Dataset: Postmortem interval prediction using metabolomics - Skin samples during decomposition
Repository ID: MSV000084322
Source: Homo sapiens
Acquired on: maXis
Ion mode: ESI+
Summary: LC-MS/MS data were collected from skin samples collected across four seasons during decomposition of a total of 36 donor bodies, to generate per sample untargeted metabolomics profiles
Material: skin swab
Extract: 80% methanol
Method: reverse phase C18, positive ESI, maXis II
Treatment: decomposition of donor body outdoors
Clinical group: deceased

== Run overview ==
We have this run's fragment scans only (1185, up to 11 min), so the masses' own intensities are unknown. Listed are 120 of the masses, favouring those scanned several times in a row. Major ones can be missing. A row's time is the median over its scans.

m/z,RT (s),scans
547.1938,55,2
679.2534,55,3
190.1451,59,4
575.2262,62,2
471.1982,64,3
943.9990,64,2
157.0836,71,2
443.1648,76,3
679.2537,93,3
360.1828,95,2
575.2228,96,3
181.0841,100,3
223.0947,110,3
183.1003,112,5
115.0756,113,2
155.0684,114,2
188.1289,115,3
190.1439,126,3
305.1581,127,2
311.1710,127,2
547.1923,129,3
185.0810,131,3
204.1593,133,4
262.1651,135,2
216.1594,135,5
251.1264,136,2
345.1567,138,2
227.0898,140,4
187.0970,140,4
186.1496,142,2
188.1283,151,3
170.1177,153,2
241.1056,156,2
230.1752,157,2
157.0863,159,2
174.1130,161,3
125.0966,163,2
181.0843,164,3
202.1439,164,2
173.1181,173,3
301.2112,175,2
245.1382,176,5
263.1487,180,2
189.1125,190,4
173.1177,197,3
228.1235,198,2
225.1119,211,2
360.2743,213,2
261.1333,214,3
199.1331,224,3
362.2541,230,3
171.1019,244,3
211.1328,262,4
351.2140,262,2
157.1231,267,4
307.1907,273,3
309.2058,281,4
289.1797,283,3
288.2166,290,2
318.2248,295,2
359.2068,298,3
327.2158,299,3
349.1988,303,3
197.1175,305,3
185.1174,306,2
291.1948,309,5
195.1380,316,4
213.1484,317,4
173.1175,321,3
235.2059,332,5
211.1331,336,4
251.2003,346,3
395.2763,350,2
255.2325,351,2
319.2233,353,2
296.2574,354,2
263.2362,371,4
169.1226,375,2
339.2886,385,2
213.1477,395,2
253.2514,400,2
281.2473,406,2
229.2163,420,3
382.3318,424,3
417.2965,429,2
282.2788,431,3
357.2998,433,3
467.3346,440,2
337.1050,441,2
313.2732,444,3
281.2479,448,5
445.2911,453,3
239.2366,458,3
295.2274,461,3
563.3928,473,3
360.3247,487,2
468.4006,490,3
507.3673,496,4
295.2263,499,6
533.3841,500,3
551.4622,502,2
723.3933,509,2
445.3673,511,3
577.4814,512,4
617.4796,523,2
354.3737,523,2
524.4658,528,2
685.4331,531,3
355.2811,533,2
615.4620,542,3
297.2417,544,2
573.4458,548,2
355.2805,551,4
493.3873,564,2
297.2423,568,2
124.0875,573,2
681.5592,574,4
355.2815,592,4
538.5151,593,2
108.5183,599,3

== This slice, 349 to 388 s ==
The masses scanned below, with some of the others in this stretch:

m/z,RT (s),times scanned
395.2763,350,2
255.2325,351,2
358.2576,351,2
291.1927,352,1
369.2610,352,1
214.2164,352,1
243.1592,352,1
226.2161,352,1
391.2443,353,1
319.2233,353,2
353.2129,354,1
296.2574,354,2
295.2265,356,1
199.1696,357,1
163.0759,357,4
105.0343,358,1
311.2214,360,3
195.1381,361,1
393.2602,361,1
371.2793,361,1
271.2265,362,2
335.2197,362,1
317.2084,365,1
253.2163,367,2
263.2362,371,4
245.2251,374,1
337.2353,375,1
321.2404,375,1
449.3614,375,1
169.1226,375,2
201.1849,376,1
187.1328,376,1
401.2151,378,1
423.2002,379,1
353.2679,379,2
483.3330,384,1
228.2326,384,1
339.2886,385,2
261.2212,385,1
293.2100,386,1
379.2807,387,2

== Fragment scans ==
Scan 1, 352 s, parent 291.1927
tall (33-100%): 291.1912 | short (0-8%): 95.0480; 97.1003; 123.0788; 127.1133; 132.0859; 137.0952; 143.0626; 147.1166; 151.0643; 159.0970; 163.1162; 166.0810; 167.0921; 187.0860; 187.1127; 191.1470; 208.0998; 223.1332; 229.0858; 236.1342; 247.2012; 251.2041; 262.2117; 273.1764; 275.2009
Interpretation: Losses from the precursor: C5H8 to 223.1332. Fragments with one fitting formula: 127.1133 C8H15O+, 97.1003 C7H13+.

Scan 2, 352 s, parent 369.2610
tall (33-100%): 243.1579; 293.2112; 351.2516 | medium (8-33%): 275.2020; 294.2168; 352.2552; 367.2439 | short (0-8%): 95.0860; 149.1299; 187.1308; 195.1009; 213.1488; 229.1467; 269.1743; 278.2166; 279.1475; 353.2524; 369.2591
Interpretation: Best ion formula, uncertain: C21H37O5+. (p = 0.80).
Fragment ions:
- 243.1579 C13H23O4+
- 269.1743 C15H25O4+
- 275.2020 C18H27O2+
- 293.2112 C18H29O3+ (C3H8O2 lost)
- 351.2516 C21H35O4+ (H2O lost)

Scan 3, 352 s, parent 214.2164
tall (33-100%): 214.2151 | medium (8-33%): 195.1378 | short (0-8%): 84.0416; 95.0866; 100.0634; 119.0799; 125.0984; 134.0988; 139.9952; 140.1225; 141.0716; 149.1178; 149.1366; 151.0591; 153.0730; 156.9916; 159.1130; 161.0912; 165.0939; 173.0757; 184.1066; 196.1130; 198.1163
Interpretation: Unknown.

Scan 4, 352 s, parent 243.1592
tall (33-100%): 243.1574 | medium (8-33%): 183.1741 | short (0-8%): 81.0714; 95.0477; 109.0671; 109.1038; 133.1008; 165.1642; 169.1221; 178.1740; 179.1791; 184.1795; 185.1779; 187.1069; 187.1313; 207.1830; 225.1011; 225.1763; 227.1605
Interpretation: Ranked ion formulas (unconfirmed): C13H23O4+, score 0.37. Losses from the precursor: HCl to 207.1830. Fragments with one fitting formula: 81.0714 C6H9+.

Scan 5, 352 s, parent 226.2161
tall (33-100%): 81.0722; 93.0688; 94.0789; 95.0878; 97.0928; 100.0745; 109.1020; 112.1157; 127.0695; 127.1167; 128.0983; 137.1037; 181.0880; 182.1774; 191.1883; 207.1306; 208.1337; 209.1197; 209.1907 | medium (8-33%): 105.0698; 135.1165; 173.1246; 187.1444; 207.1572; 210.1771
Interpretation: Losses from the precursor: NH3 to 209.1907. Fragments with one fitting formula: 109.1020 C8H13+.

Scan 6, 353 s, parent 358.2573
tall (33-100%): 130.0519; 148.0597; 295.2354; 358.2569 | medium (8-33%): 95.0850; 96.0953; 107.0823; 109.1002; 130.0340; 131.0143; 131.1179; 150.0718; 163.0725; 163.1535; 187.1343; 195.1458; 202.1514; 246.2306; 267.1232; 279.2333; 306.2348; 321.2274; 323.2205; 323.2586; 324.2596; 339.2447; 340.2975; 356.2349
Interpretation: The ion is C19H36NO5+. A better scan would help confirm this. Much of the strong signal is not assigned to this ion.

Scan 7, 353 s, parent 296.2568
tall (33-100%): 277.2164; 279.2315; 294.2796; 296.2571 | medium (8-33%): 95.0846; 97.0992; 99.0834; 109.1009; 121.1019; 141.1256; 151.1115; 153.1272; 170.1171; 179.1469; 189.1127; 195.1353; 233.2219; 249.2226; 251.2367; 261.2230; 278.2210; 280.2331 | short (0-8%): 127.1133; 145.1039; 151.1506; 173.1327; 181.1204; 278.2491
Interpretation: The ion is C18H34NO2+.

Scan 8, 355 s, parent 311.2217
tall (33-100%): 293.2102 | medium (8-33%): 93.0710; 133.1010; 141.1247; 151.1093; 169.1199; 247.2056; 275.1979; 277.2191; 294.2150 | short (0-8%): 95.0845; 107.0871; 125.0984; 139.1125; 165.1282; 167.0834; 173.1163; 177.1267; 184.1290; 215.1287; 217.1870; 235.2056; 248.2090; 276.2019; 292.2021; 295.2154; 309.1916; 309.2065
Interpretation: The ion is C18H31O4+. (p = 0.98).
Fragment ions:
- 93.0710 C7H9+
- 95.0845 C7H11+
- 107.0871 C8H11+
- 133.1010 C10H13+
- 139.1125 C9H15O+
- 165.1282 C11H17O+
- 173.1163 C9H17O3+
- 177.1267 C12H17O+
- 215.1287 C11H19O4+ (C7H12 lost)
- 235.2056 C16H27O+ (C2H4O3 lost)
- 247.2056 C17H27O+ (CH2O2 + H2O lost)
- 275.1979 C18H27O2+ (2 H2O lost)
- 293.2102 C18H29O3+ (H2O lost)

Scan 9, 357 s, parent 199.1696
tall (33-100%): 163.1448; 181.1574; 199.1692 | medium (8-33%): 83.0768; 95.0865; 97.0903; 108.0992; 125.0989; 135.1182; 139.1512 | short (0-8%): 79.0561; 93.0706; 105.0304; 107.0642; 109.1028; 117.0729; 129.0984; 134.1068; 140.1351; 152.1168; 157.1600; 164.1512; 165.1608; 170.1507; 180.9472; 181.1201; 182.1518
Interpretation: Likely formula C12H22O2 ([M+H]+, ion C12H23O2+). (p = 0.94).
Structure candidates for C12H22O2 [M+H]+, most likely first:
- 15% 5-Dodecanolide, CCCCCCCC1CCCC(=O)O1
- 5% 9-butyloxonan-2-one, CCCCC1CCCCCCC(=O)O1
- 4% 7-hexan-2-yloxepan-2-one, CCCCC(C)C1CCCCC(=O)O1
- 4% gamma-Dodecalactone, CCCCCCCCC1CCC(=O)O1
- 3% 6-hexyl-4-methyloxan-2-one, CCCCCCC1CC(C)CC(=O)O1
- 69% other
Fragment ions:
- 79.0561 C6H7+
- 93.0706 C7H9+
- 95.0865 C7H11+
- 109.1028 C8H13+ (C4H10O2 lost)
- 135.1182 C10H15+
- 157.1600 C10H21O+ (C2H2O lost)
- 181.1574 C12H21O+ (H2O lost)
- 199.1692 C12H23O2+ (precursor)

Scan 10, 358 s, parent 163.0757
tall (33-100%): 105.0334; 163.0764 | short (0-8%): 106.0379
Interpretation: The ion is C10H11O2+. (p = 1.00).
Structure candidates, most likely first:
- 38% Allyl benzoate, C=CCOC(=O)c1ccccc1 as [M+H]+
- 11% Benzoylacetone, CC(=O)CC(=O)c1ccccc1 as [M+H]+
- 6% 3-hydroxypropyl benzoate, O=C(OCCCO)c1ccccc1 as [M+H-H2O]+
- 45% other
Fragment ions:
- 105.0334 C7H5O+ (C3H6O lost)
- 163.0764 C10H11O2+ (precursor)

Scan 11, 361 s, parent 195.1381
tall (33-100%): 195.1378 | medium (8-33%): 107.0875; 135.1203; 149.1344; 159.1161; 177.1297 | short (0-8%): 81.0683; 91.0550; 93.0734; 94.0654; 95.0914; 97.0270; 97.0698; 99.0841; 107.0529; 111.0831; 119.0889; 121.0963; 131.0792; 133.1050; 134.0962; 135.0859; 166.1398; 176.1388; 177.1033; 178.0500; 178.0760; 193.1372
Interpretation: The ion is C12H19O2+.

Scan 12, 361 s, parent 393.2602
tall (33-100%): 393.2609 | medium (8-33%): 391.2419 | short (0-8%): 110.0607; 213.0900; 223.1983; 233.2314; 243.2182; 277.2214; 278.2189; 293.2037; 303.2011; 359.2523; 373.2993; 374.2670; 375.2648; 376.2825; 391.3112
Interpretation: Best ion formula, uncertain: C21H38NaO5+. This ion alone may not settle the call.

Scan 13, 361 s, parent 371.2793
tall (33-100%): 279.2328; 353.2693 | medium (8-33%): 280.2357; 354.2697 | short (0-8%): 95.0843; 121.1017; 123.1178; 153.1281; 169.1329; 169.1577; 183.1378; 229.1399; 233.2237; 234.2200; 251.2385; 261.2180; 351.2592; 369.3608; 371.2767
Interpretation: A weak lead: MG 18:2;O, C21H38O5, [M+H]+. (p = 0.58).
Fragment ions:
- 95.0843 C7H11+
- 153.1281 C10H17O+
- 169.1577 C11H21O+
- 183.1378 C11H19O2+
- 251.2385 C17H31O+
- 279.2328 C18H31O2+ (C3H8O3 lost)
- 353.2693 C21H37O4+ (H2O lost)
- 371.2767 C21H39O5+ (precursor)

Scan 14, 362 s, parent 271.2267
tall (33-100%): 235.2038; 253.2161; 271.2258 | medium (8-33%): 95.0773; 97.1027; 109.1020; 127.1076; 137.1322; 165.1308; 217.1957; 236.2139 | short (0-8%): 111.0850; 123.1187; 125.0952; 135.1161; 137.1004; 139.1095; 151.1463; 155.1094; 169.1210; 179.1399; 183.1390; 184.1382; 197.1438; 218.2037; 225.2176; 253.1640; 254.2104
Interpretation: The ion is C16H31O3+. (p = 0.97).
Structure candidates for C16H30O3 [M+H]+, most likely first:
- 13% 8-Oxohexadecanoic acid, CCCCCCCCC(=O)CCCCCCC(=O)O
- 10% 9-Oxohexadecanoic acid, CCCCCCCC(=O)CCCCCCCC(=O)O
- 4% CCC1OC(CCCCCC(=O)O)C(C)C(C)C1C
- 73% other
Fragment ions:
- 97.1027 C7H13+
- 109.1020 C8H13+
- 123.1187 C9H15+
- 125.0952 C8H13O+
- 135.1161 C10H15+
- 137.1322 C10H17+
- 169.1210 C10H17O2+
- 183.1390 C11H19O2+ (C5H12O lost)
- 217.1957 C16H25+ (3 H2O lost)
- 235.2038 C16H27O+ (2 H2O lost)
- 253.2161 C16H29O2+ (H2O lost)
- 271.2258 C16H31O3+ (precursor)

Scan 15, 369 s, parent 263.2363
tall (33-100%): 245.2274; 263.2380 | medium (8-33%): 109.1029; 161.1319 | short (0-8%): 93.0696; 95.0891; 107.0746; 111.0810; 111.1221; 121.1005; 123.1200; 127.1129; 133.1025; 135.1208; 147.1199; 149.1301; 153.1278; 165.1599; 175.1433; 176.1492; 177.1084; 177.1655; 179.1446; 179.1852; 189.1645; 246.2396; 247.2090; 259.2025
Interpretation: The ion is C18H31O+. (p = 0.99).
Fragment ions:
- 93.0696 C7H9+
- 109.1029 C8H13+
- 111.0810 C7H11O+
- 121.1005 C9H13+
- 127.1129 C8H15O+
- 133.1025 C10H13+
- 153.1278 C10H17O+
- 161.1319 C12H17+
- 177.1655 C13H21+ (C5H10O lost)
- 179.1446 C12H19O+ (C6H12 lost)
- 189.1645 C14H21+ (C4H10O lost)
- 245.2274 C18H29+ (H2O lost)
- 263.2380 C18H31O+ (precursor)

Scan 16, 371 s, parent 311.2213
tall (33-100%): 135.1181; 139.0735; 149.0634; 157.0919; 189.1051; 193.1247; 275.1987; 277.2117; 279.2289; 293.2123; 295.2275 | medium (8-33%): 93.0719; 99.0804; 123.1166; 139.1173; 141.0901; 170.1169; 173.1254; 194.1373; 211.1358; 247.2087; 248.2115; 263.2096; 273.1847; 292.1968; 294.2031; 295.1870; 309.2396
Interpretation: Best ion formula, uncertain: C18H31O4+. Much of the strong signal is not assigned to this ion.

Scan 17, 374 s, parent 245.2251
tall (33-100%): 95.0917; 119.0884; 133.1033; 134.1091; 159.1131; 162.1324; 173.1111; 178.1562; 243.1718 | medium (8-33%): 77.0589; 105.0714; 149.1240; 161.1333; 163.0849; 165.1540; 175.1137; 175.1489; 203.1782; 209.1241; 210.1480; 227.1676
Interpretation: Losses from the precursor: C3H6 to 203.1782.

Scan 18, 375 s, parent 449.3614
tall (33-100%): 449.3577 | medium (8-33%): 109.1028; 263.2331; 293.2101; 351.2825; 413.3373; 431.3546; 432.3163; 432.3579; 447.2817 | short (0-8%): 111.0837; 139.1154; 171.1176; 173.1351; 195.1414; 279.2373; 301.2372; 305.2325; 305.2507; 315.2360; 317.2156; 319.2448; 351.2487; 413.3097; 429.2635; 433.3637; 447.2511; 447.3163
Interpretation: Best ion formula, uncertain: C28H49O4+.

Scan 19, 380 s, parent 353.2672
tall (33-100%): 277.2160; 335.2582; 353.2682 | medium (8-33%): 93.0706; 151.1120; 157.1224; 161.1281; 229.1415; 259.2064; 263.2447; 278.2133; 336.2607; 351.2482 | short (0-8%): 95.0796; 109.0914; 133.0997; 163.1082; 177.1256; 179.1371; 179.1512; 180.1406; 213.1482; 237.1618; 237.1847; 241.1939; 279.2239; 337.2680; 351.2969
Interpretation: Best ion formula, uncertain: C21H37O4+. (p = 0.81).
Fragment ions:
- 93.0706 C7H9+
- 133.0997 C10H13+
- 151.1120 C10H15O+
- 157.1224 C9H17O2+
- 177.1256 C12H17O+
- 213.1482 C12H21O3+
- 229.1415 C12H21O4+
- 237.1618 C18H21+
- 237.1847 C15H25O2+
- 241.1939 C18H25+
- 259.2064 C18H27O+
- 277.2160 C18H29O2+ (C3H8O2 lost)
- 335.2582 C21H35O3+ (H2O lost)
- 353.2682 C21H37O4+ (precursor)

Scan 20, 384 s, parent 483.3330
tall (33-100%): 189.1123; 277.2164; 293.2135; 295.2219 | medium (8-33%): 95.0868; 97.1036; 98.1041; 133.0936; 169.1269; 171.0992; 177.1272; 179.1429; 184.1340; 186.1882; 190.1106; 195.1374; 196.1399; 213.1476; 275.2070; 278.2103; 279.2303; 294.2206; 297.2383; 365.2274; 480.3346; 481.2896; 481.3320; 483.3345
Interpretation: Best ion formula, uncertain: C27H47O7+. This spectrum alone may not be enough to confirm it. (p = 0.63).
Fragment ions:
- 95.0868 C7H11+
- 177.1272 C12H17O+
- 179.1429 C12H19O+
- 189.1123 C9H17O4+
- 195.1374 C12H19O2+
- 213.1476 C12H21O3+
- 277.2164 C18H29O2+
- 279.2303 C18H31O2+
- 293.2135 C18H29O3+

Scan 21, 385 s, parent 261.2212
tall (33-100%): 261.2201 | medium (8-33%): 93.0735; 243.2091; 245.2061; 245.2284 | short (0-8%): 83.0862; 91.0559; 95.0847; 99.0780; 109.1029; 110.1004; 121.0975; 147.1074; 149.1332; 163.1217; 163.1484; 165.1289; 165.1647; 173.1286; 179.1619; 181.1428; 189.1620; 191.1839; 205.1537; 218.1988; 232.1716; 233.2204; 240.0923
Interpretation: Best ion formula, uncertain: C18H29O+.

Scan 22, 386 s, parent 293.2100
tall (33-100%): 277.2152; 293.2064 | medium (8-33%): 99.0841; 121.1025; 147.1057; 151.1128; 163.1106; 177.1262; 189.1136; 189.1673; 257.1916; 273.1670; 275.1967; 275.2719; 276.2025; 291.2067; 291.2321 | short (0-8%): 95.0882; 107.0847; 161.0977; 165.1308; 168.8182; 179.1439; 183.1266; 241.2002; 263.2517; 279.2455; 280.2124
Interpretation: Losses from the precursor: 2 H2O to 257.1916. Fragments with one fitting formula: 121.1025 C9H13+.

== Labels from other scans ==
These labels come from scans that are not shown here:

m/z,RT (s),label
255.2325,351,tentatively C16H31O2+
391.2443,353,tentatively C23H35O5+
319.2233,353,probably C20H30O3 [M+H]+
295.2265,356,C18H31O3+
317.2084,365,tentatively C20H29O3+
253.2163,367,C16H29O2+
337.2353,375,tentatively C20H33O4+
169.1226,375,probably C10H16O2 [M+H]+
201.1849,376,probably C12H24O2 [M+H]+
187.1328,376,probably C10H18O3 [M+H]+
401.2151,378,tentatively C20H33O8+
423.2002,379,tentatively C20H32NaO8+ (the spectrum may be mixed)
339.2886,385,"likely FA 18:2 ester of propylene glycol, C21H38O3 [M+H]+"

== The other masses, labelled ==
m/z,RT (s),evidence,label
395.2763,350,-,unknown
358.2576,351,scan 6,probably C19H36NO5+ (the spectrum may be mixed)
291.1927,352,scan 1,unknown
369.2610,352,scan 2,tentatively C21H37O5+
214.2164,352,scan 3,unknown
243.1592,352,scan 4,unknown
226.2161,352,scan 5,unknown
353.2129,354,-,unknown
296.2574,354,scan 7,probably C18H34NO2+
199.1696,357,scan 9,probably C12H22O2 [M+H]+
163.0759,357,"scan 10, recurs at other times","C10H11O2+ (perhaps background, or a peak's tail)"
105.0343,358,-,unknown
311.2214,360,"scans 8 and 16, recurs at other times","C18H31O4+ (perhaps background, or a peak's tail)"
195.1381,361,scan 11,probably C12H19O2+
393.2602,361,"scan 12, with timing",probably [M+Na]+ of the molecule that gives 371.2793 (tentatively MG 18:2;O)
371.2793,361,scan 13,"tentatively MG 18:2;O, C21H38O5 [M+H]+"
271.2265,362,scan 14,C16H31O3+
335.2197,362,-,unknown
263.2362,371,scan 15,C18H31O+
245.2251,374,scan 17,unknown
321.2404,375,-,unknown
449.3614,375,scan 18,tentatively C28H49O4+
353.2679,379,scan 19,tentatively C21H37O4+
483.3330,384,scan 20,tentatively C27H47O7+
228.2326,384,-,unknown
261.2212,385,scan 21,tentatively C18H29O+
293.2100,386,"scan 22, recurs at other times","unknown (perhaps background, or a peak's tail)"
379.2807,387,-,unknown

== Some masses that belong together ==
- At 361 s, 2 masses probably come from one molecule, tentatively MG 18:2;O (C21H38O5): 371.2793 [M+H]+ and 393.2602 [M+Na]+.